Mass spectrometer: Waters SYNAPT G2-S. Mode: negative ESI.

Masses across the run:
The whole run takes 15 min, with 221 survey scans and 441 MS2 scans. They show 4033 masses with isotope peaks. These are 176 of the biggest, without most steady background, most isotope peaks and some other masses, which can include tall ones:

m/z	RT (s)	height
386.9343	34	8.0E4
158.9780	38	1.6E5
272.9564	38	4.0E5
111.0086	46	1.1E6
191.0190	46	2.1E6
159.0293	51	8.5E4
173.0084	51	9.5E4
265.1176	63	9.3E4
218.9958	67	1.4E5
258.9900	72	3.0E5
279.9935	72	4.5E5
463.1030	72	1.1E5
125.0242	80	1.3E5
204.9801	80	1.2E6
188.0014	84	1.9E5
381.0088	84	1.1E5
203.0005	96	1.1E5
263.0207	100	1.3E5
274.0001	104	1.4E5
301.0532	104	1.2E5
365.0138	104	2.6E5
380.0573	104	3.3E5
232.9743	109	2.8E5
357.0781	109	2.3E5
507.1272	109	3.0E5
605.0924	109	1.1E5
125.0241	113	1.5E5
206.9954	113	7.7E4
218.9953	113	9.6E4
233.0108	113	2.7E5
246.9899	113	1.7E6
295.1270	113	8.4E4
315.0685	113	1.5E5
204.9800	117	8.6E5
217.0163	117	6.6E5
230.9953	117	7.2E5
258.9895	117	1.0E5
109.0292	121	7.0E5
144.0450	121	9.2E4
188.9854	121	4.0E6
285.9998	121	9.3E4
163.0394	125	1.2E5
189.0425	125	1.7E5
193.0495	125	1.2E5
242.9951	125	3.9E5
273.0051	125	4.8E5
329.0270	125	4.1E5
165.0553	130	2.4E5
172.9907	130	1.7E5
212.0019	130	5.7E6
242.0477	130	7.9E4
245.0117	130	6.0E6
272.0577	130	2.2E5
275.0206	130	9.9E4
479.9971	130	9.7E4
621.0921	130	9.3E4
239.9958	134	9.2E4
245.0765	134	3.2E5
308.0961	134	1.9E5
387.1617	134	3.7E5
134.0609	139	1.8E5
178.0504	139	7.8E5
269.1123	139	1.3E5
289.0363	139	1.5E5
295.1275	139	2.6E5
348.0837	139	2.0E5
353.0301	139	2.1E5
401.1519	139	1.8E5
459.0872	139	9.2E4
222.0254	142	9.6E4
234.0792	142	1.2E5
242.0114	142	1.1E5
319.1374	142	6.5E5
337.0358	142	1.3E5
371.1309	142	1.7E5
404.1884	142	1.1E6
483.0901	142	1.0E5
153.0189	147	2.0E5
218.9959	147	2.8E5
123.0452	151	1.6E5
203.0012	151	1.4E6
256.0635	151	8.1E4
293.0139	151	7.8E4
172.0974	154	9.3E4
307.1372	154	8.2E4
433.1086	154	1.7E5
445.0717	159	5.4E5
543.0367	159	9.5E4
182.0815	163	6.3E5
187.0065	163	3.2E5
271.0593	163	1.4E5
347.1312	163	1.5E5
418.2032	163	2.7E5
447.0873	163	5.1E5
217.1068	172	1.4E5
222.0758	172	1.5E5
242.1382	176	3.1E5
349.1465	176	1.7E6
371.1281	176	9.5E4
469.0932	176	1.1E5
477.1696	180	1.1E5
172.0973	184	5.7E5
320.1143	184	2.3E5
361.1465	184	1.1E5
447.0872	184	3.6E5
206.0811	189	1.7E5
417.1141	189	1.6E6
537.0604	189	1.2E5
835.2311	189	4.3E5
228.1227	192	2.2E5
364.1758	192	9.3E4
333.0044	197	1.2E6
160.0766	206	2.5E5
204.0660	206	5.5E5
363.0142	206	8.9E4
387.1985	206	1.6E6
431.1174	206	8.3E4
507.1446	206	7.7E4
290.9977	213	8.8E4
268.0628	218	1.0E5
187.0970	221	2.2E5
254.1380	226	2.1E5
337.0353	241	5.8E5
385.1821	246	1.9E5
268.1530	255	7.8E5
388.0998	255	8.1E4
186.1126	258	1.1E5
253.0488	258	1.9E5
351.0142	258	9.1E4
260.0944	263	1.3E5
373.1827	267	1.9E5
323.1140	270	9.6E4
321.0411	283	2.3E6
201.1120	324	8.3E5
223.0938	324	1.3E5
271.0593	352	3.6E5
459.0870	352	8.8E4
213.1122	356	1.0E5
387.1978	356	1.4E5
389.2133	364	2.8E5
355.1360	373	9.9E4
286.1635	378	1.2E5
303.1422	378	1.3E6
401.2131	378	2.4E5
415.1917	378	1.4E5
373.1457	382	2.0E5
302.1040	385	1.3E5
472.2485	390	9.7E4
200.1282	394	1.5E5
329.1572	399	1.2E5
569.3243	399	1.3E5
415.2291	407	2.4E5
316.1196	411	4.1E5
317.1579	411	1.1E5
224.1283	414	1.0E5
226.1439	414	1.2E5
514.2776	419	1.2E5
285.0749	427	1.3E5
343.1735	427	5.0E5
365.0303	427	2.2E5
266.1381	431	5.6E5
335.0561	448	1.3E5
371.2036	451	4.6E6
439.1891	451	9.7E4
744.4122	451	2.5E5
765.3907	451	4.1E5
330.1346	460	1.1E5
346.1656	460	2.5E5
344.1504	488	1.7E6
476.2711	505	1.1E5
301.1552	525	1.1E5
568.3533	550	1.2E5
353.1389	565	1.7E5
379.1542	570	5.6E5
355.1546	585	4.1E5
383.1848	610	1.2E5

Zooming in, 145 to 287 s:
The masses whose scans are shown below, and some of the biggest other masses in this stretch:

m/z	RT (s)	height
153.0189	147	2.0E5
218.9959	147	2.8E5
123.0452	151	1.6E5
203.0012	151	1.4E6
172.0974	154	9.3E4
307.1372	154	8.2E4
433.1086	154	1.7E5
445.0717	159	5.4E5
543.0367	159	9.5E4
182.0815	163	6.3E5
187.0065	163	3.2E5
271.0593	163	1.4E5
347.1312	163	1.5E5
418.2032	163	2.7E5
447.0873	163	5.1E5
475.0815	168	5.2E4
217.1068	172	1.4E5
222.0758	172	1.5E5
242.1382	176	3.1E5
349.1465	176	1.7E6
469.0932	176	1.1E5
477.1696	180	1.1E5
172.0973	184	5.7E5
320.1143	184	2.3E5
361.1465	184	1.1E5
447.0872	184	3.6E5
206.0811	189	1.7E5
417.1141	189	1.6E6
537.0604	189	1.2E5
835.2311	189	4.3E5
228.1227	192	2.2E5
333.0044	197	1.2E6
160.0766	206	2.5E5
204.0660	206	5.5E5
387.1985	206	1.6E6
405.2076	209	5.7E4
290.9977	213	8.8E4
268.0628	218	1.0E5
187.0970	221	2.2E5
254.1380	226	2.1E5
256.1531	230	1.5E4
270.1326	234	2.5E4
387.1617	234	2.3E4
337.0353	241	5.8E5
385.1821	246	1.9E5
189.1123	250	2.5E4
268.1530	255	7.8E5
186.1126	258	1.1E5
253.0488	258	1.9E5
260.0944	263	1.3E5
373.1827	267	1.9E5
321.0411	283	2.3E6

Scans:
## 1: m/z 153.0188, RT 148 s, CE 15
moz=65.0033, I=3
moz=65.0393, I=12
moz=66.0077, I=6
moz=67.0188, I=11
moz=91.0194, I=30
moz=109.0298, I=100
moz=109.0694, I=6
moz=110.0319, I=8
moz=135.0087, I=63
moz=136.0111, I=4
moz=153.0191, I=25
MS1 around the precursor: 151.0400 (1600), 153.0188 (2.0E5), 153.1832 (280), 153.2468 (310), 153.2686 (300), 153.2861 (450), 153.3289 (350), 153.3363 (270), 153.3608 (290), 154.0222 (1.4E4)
Likely formula C7H6O4 ([M-H]-, ion C7H5O4-). This scan alone may not settle the call.
Structure candidates for C7H6O4 [M-H]-, most likely first: 0.16 3,4,5-trihydroxycyclohepta-2,4,6-trien-1-one, O=c1ccc(O)c(O)c(O)c1; 0.09 2,6-Dihydroxybenzoic acid, O=C(O)c1c(O)cccc1O; 0.08 2-hydroxy-4-oxocyclohexa-1,5-diene-1-carboxylic acid, O=C1C=CC(C(=O)O)=C(O)C1; 0.04 3,5-dihydroxybenzoic acid, O=C(O)c1cc(O)cc(O)c1; 0.63 other
Peak formulas, by exact mass: 65.0393 C5H5-; 67.0188 C4H3O-; 109.0298 C6H5O2-; 153.0191 C7H5O4- precursor

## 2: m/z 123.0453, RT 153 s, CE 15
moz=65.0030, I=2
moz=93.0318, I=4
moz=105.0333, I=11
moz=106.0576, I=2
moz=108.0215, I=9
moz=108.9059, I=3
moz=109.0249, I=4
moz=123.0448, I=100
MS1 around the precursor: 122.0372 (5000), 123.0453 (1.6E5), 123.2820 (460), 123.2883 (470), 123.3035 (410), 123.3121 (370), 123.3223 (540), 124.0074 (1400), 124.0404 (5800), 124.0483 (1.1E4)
[M-H]- of C7H8O2; best candidate, uncertain: 4-Methylcatechol, Cc1ccc(O)c(O)c1.
Structure candidates for C7H8O2 [M-H]-, most likely first: 0.53 4-Methylcatechol, Cc1ccc(O)c(O)c1; 0.03 3-methylcatechol, Cc1cccc(O)c1O; 0.44 other
Peak formulas, by exact mass: 65.0030 C4HO-; 105.0333 C7H5O-; 123.0448 C7H7O2- precursor

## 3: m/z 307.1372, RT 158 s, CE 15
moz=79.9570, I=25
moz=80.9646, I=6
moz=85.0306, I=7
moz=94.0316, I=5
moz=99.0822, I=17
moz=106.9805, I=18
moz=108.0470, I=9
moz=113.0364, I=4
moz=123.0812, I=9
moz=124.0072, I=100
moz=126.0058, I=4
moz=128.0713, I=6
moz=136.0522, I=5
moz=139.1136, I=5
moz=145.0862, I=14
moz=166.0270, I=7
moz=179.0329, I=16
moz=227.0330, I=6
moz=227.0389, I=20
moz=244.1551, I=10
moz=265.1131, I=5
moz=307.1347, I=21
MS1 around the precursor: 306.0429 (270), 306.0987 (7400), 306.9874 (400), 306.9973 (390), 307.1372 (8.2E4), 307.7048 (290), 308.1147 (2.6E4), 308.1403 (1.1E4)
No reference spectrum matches. Formula: undetermined. Precursor loses C6H10O5 to 145.0862.

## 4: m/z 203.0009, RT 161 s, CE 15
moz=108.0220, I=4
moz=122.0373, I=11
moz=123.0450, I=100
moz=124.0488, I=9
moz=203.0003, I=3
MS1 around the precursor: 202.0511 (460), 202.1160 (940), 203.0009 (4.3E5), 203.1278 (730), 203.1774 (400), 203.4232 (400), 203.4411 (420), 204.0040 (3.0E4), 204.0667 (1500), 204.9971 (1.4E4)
Likely formula C7H8O5S ([M-H]-, ion C7H7O5S-). Class: Organic sulfuric acids and derivatives.
Structure candidates for C7H8O5S [M-H]-, most likely first: 0.26 2-Methoxyphenol sulfate, COc1ccccc1OS(=O)(=O)O; 0.07 3-Methoxyphenol sulfate, COc1cccc(OS(=O)(=O)O)c1; 0.67 other
Peak formulas, by exact mass: 123.0450 C7H7O2-; 203.0003 C7H7O5S- precursor

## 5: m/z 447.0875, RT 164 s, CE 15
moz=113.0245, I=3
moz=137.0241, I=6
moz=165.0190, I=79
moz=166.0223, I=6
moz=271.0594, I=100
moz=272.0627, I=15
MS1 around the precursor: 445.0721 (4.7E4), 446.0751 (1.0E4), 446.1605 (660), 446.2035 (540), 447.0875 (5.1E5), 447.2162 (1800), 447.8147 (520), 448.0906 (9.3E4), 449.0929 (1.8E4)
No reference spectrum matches. Ranked ion formulas (unconfirmed): C20H19N2O8S-, score 0.17.

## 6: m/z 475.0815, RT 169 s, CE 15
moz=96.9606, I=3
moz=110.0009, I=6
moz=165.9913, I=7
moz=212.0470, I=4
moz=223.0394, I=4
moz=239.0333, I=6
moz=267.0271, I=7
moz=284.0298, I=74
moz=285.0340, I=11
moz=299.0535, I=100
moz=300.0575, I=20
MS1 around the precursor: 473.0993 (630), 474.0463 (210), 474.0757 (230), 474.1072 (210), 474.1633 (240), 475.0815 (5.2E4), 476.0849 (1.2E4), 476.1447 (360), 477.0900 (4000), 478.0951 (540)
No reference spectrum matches. Ranked ion formulas (unconfirmed): C19H24O10PS-, score 0.10.

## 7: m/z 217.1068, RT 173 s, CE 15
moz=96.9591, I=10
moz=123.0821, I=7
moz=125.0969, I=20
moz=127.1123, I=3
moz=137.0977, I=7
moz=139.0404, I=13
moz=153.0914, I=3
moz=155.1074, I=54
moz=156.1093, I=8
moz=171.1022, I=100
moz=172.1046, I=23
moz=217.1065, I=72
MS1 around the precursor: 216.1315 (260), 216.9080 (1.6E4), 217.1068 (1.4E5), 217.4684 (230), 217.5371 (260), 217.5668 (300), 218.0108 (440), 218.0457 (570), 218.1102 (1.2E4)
Ion formula C10H17O5-; adduct and structure open.
Peak formulas, by exact mass: 123.0821 C8H11O-; 125.0969 C8H13O-; 137.0977 C9H13O-; 139.0404 C7H7O3-; 155.1074 C9H15O2-; 171.1022 C9H15O3-; 217.1065 C10H17O5- precursor

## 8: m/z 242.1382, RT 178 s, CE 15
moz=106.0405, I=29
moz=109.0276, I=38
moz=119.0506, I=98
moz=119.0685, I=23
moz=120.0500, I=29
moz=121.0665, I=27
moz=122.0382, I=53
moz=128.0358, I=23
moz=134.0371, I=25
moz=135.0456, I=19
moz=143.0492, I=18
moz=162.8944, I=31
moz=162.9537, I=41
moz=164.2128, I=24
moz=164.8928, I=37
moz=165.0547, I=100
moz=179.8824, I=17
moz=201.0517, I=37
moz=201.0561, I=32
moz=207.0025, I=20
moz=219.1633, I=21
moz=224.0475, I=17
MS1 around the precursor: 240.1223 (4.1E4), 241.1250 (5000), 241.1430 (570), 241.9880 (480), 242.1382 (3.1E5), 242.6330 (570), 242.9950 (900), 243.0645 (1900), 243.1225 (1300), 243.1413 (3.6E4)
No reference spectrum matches. Ranked ion formulas (unconfirmed): C12H20NO4-, score 0.27.

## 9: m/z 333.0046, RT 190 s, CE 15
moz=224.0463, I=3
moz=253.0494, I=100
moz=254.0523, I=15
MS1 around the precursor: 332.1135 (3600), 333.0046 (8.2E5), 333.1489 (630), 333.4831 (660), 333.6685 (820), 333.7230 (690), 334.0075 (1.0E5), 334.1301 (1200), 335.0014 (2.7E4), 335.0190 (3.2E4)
Likely formula C15H10O7S ([M-H]-, ion C15H9O7S-). Class: Isoflavonoids.
Peak formulas, by exact mass: 253.0494 C15H9O4-

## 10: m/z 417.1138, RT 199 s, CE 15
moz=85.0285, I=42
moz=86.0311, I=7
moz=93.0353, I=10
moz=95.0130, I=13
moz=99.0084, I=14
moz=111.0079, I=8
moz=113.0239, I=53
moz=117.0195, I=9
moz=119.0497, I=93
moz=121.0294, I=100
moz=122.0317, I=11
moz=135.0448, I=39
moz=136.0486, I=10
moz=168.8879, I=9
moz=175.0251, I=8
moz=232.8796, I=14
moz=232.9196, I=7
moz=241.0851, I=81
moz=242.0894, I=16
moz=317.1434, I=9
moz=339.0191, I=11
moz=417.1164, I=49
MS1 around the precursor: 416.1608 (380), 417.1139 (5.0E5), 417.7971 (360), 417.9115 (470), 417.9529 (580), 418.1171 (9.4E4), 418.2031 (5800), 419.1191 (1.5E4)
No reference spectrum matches. Ranked ion formulas (unconfirmed): C20H21N2O6S-, score 0.21.

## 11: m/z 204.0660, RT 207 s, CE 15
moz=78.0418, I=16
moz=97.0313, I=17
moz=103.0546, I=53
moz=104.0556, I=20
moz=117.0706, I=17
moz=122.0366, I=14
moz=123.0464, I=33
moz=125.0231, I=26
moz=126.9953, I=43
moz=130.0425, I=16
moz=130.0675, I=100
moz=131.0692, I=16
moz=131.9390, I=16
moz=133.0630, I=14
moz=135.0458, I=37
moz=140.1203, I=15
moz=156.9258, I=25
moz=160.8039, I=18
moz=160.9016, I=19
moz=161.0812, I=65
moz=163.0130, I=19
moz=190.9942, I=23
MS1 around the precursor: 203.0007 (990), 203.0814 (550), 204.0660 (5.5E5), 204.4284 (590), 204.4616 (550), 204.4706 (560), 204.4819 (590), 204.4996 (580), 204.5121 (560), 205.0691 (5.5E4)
Ion formula C11H10NO3-; adduct and structure open. This scan alone may not settle the call. Some main peaks are unassigned, so the spectrum may be mixed.

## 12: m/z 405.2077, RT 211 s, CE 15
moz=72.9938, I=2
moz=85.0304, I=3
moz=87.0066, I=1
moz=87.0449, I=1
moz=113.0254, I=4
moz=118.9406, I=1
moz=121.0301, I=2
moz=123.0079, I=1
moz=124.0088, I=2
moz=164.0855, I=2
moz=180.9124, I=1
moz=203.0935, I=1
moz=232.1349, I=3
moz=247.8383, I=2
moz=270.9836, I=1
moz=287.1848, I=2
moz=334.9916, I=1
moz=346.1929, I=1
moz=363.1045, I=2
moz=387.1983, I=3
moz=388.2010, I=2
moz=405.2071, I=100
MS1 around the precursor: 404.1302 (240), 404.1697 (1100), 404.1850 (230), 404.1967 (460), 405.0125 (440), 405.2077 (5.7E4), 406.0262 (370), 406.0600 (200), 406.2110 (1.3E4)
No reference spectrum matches. Formula: undetermined. Precursor loses H2O to 387.1983.

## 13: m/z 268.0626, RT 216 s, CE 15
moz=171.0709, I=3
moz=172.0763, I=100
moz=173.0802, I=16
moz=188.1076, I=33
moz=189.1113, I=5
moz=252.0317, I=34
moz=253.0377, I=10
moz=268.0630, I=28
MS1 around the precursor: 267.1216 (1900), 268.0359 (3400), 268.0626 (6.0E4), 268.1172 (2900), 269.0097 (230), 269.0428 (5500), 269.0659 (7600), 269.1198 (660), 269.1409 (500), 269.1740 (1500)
Likely formula C12H15NO4S ([M-H]-, ion C12H14NO4S-).
Peak formulas, by exact mass: 172.0763 C11H10NO-; 188.1076 C12H14NO-; 252.0317 C11H10NO4S-; 268.0630 C12H14NO4S- precursor

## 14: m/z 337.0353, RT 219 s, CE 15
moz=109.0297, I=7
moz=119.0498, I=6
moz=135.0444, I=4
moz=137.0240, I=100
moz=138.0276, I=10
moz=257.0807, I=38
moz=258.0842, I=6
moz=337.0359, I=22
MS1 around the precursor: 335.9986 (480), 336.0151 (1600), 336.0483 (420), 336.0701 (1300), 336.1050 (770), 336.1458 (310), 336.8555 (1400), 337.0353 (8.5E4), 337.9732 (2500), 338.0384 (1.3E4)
Likely formula C15H14O7S ([M-H]-, ion C15H13O7S-).
Peak formulas, by exact mass: 109.0297 C6H5O2-; 119.0498 C8H7O-; 135.0444 C8H7O2-; 137.0240 C7H5O3-; 257.0807 C15H13O4-; 337.0359 C15H13O7S- precursor

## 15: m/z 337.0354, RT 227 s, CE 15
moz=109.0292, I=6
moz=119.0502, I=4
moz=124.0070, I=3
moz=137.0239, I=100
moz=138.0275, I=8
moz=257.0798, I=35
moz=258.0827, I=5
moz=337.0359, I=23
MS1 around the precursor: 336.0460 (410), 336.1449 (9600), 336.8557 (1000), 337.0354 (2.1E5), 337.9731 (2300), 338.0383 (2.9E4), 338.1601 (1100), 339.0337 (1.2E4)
Likely formula C15H14O7S ([M-H]-, ion C15H13O7S-).
Peak formulas, by exact mass: 109.0292 C6H5O2-; 137.0239 C7H5O3-; 257.0798 C15H13O4-; 337.0359 C15H13O7S- precursor

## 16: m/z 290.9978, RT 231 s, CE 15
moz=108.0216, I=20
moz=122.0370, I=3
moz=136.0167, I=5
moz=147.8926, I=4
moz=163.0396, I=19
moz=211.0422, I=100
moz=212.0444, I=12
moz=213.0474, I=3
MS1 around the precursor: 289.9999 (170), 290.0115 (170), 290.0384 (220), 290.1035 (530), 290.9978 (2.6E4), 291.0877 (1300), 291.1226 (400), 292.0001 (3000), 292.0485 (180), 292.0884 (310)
Likely formula C10H12O6S2 ([M-H]-, ion C10H11O6S2-). Class: Organooxygen compounds.
Structure candidates for C10H12O6S2 [M-H]-, most likely first: 0.14 CSCCC(=O)c1ccc(O)c(OS(=O)(=O)O)c1 (in silico); 0.06 CSCCC(=O)c1ccc(OS(=O)(=O)O)c(O)c1 (in silico); 0.80 other
Peak formulas, by exact mass: 163.0396 C9H7O3-; 211.0422 C10H11O3S-

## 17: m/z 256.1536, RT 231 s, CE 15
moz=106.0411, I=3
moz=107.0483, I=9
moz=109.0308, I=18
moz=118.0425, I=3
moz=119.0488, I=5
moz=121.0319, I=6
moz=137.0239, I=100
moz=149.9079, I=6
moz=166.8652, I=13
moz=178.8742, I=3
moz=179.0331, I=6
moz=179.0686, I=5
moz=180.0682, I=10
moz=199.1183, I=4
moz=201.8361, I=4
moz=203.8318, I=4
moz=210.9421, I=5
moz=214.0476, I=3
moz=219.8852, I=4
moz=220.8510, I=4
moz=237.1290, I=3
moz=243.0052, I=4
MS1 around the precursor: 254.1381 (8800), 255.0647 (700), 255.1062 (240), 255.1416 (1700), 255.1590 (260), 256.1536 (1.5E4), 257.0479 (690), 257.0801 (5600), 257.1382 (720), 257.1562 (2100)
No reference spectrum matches. Ranked ion formulas (unconfirmed): C13H22NO4-, score 0.29.

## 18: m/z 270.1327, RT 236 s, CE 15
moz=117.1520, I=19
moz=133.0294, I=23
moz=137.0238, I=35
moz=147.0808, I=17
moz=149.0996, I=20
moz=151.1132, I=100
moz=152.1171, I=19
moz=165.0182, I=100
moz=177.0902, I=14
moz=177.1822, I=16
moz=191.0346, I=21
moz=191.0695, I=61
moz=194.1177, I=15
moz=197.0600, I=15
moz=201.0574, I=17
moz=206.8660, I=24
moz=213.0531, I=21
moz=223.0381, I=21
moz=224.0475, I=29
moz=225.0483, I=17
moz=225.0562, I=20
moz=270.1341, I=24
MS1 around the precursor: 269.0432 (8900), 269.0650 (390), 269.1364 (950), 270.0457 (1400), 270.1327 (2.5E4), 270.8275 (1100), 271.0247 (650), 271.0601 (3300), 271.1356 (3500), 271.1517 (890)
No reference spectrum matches. Formula: undetermined.

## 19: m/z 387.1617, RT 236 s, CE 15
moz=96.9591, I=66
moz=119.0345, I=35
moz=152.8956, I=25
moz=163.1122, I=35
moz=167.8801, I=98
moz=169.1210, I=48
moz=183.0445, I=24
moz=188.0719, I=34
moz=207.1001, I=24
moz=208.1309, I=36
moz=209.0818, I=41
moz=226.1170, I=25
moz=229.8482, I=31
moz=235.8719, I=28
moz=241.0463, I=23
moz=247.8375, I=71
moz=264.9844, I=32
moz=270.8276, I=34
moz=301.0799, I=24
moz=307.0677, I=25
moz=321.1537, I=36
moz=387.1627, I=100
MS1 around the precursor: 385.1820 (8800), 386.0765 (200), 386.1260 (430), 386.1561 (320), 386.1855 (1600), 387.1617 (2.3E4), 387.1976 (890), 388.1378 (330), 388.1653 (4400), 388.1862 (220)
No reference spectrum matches. Formula: undetermined. Precursor loses C6H12O6 to 207.1001.

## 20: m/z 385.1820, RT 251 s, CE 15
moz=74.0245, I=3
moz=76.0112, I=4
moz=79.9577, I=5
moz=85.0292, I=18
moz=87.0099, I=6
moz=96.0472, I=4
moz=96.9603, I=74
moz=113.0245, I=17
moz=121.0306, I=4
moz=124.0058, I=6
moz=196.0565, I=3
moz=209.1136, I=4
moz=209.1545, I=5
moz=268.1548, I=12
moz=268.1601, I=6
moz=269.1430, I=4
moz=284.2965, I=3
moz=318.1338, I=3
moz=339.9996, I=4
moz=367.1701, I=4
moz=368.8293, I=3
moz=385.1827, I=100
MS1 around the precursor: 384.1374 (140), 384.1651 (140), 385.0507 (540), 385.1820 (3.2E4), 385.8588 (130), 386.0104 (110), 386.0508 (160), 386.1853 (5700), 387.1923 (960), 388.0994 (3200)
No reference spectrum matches. Formula: undetermined.

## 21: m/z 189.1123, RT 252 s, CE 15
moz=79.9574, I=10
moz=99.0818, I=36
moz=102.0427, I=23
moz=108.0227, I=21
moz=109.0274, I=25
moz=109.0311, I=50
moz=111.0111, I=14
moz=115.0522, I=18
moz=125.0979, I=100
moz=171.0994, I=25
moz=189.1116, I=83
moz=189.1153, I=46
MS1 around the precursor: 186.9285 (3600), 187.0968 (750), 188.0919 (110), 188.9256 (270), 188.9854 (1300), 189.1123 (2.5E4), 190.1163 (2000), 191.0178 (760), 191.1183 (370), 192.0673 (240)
Tentative composition C9H17O4-.
Peak formulas, by exact mass: 99.0818 C6H11O-; 109.0311 C6H5O2-; 125.0979 C8H13O-; 189.1116 C9H17O4- precursor; 189.1153 C9H17O4- precursor

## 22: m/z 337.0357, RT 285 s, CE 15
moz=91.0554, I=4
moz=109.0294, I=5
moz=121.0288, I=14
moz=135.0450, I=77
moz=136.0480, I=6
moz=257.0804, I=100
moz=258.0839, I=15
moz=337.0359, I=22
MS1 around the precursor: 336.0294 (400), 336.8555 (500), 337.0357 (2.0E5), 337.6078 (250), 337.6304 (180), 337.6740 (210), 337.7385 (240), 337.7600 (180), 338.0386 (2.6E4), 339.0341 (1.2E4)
Likely formula C15H14O7S ([M-H]-, ion C15H13O7S-).
Peak formulas, by exact mass: 91.0554 C7H7-; 109.0294 C6H5O2-; 121.0288 C7H5O2-; 135.0450 C8H7O2-; 257.0804 C15H13O4-; 337.0359 C15H13O7S- precursor

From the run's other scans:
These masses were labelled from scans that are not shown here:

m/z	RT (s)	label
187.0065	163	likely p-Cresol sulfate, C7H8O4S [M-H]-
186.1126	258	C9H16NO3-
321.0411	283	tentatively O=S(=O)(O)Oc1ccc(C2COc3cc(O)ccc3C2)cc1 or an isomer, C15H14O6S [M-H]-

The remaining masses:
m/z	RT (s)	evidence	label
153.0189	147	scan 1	probably C7H6O4 [M-H]-
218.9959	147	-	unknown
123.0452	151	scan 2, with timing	tentatively 4-Methylcatechol, C7H8O2 [M-H]-, though it may just be an in-source fragment of the molecule that gives 203.0012 (C7H8O5S)
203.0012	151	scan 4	probably C7H8O5S [M-H]-
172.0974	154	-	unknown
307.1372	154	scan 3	unknown
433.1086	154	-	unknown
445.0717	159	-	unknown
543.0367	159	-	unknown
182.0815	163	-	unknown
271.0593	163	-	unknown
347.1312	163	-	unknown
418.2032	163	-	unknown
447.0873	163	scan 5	unknown
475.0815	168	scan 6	unknown
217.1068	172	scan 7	C10H17O5-
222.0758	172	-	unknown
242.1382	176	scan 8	unknown
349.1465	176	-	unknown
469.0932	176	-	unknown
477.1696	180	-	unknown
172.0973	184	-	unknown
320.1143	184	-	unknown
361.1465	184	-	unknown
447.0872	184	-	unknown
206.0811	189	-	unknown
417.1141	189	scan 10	unknown
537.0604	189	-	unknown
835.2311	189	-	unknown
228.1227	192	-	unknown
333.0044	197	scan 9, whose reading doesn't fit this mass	unknown
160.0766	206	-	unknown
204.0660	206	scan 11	probably C11H10NO3- (the spectrum may be mixed)
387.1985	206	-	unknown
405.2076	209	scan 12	unknown
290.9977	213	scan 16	probably C10H12O6S2 [M-H]-
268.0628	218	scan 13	probably C12H15NO4S [M-H]-
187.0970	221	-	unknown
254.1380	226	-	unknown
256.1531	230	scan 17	unknown
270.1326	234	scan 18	unknown
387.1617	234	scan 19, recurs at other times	unknown (perhaps background, or a peak's tail)
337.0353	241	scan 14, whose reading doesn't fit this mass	unknown
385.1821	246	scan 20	unknown
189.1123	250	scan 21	tentatively C9H17O4-
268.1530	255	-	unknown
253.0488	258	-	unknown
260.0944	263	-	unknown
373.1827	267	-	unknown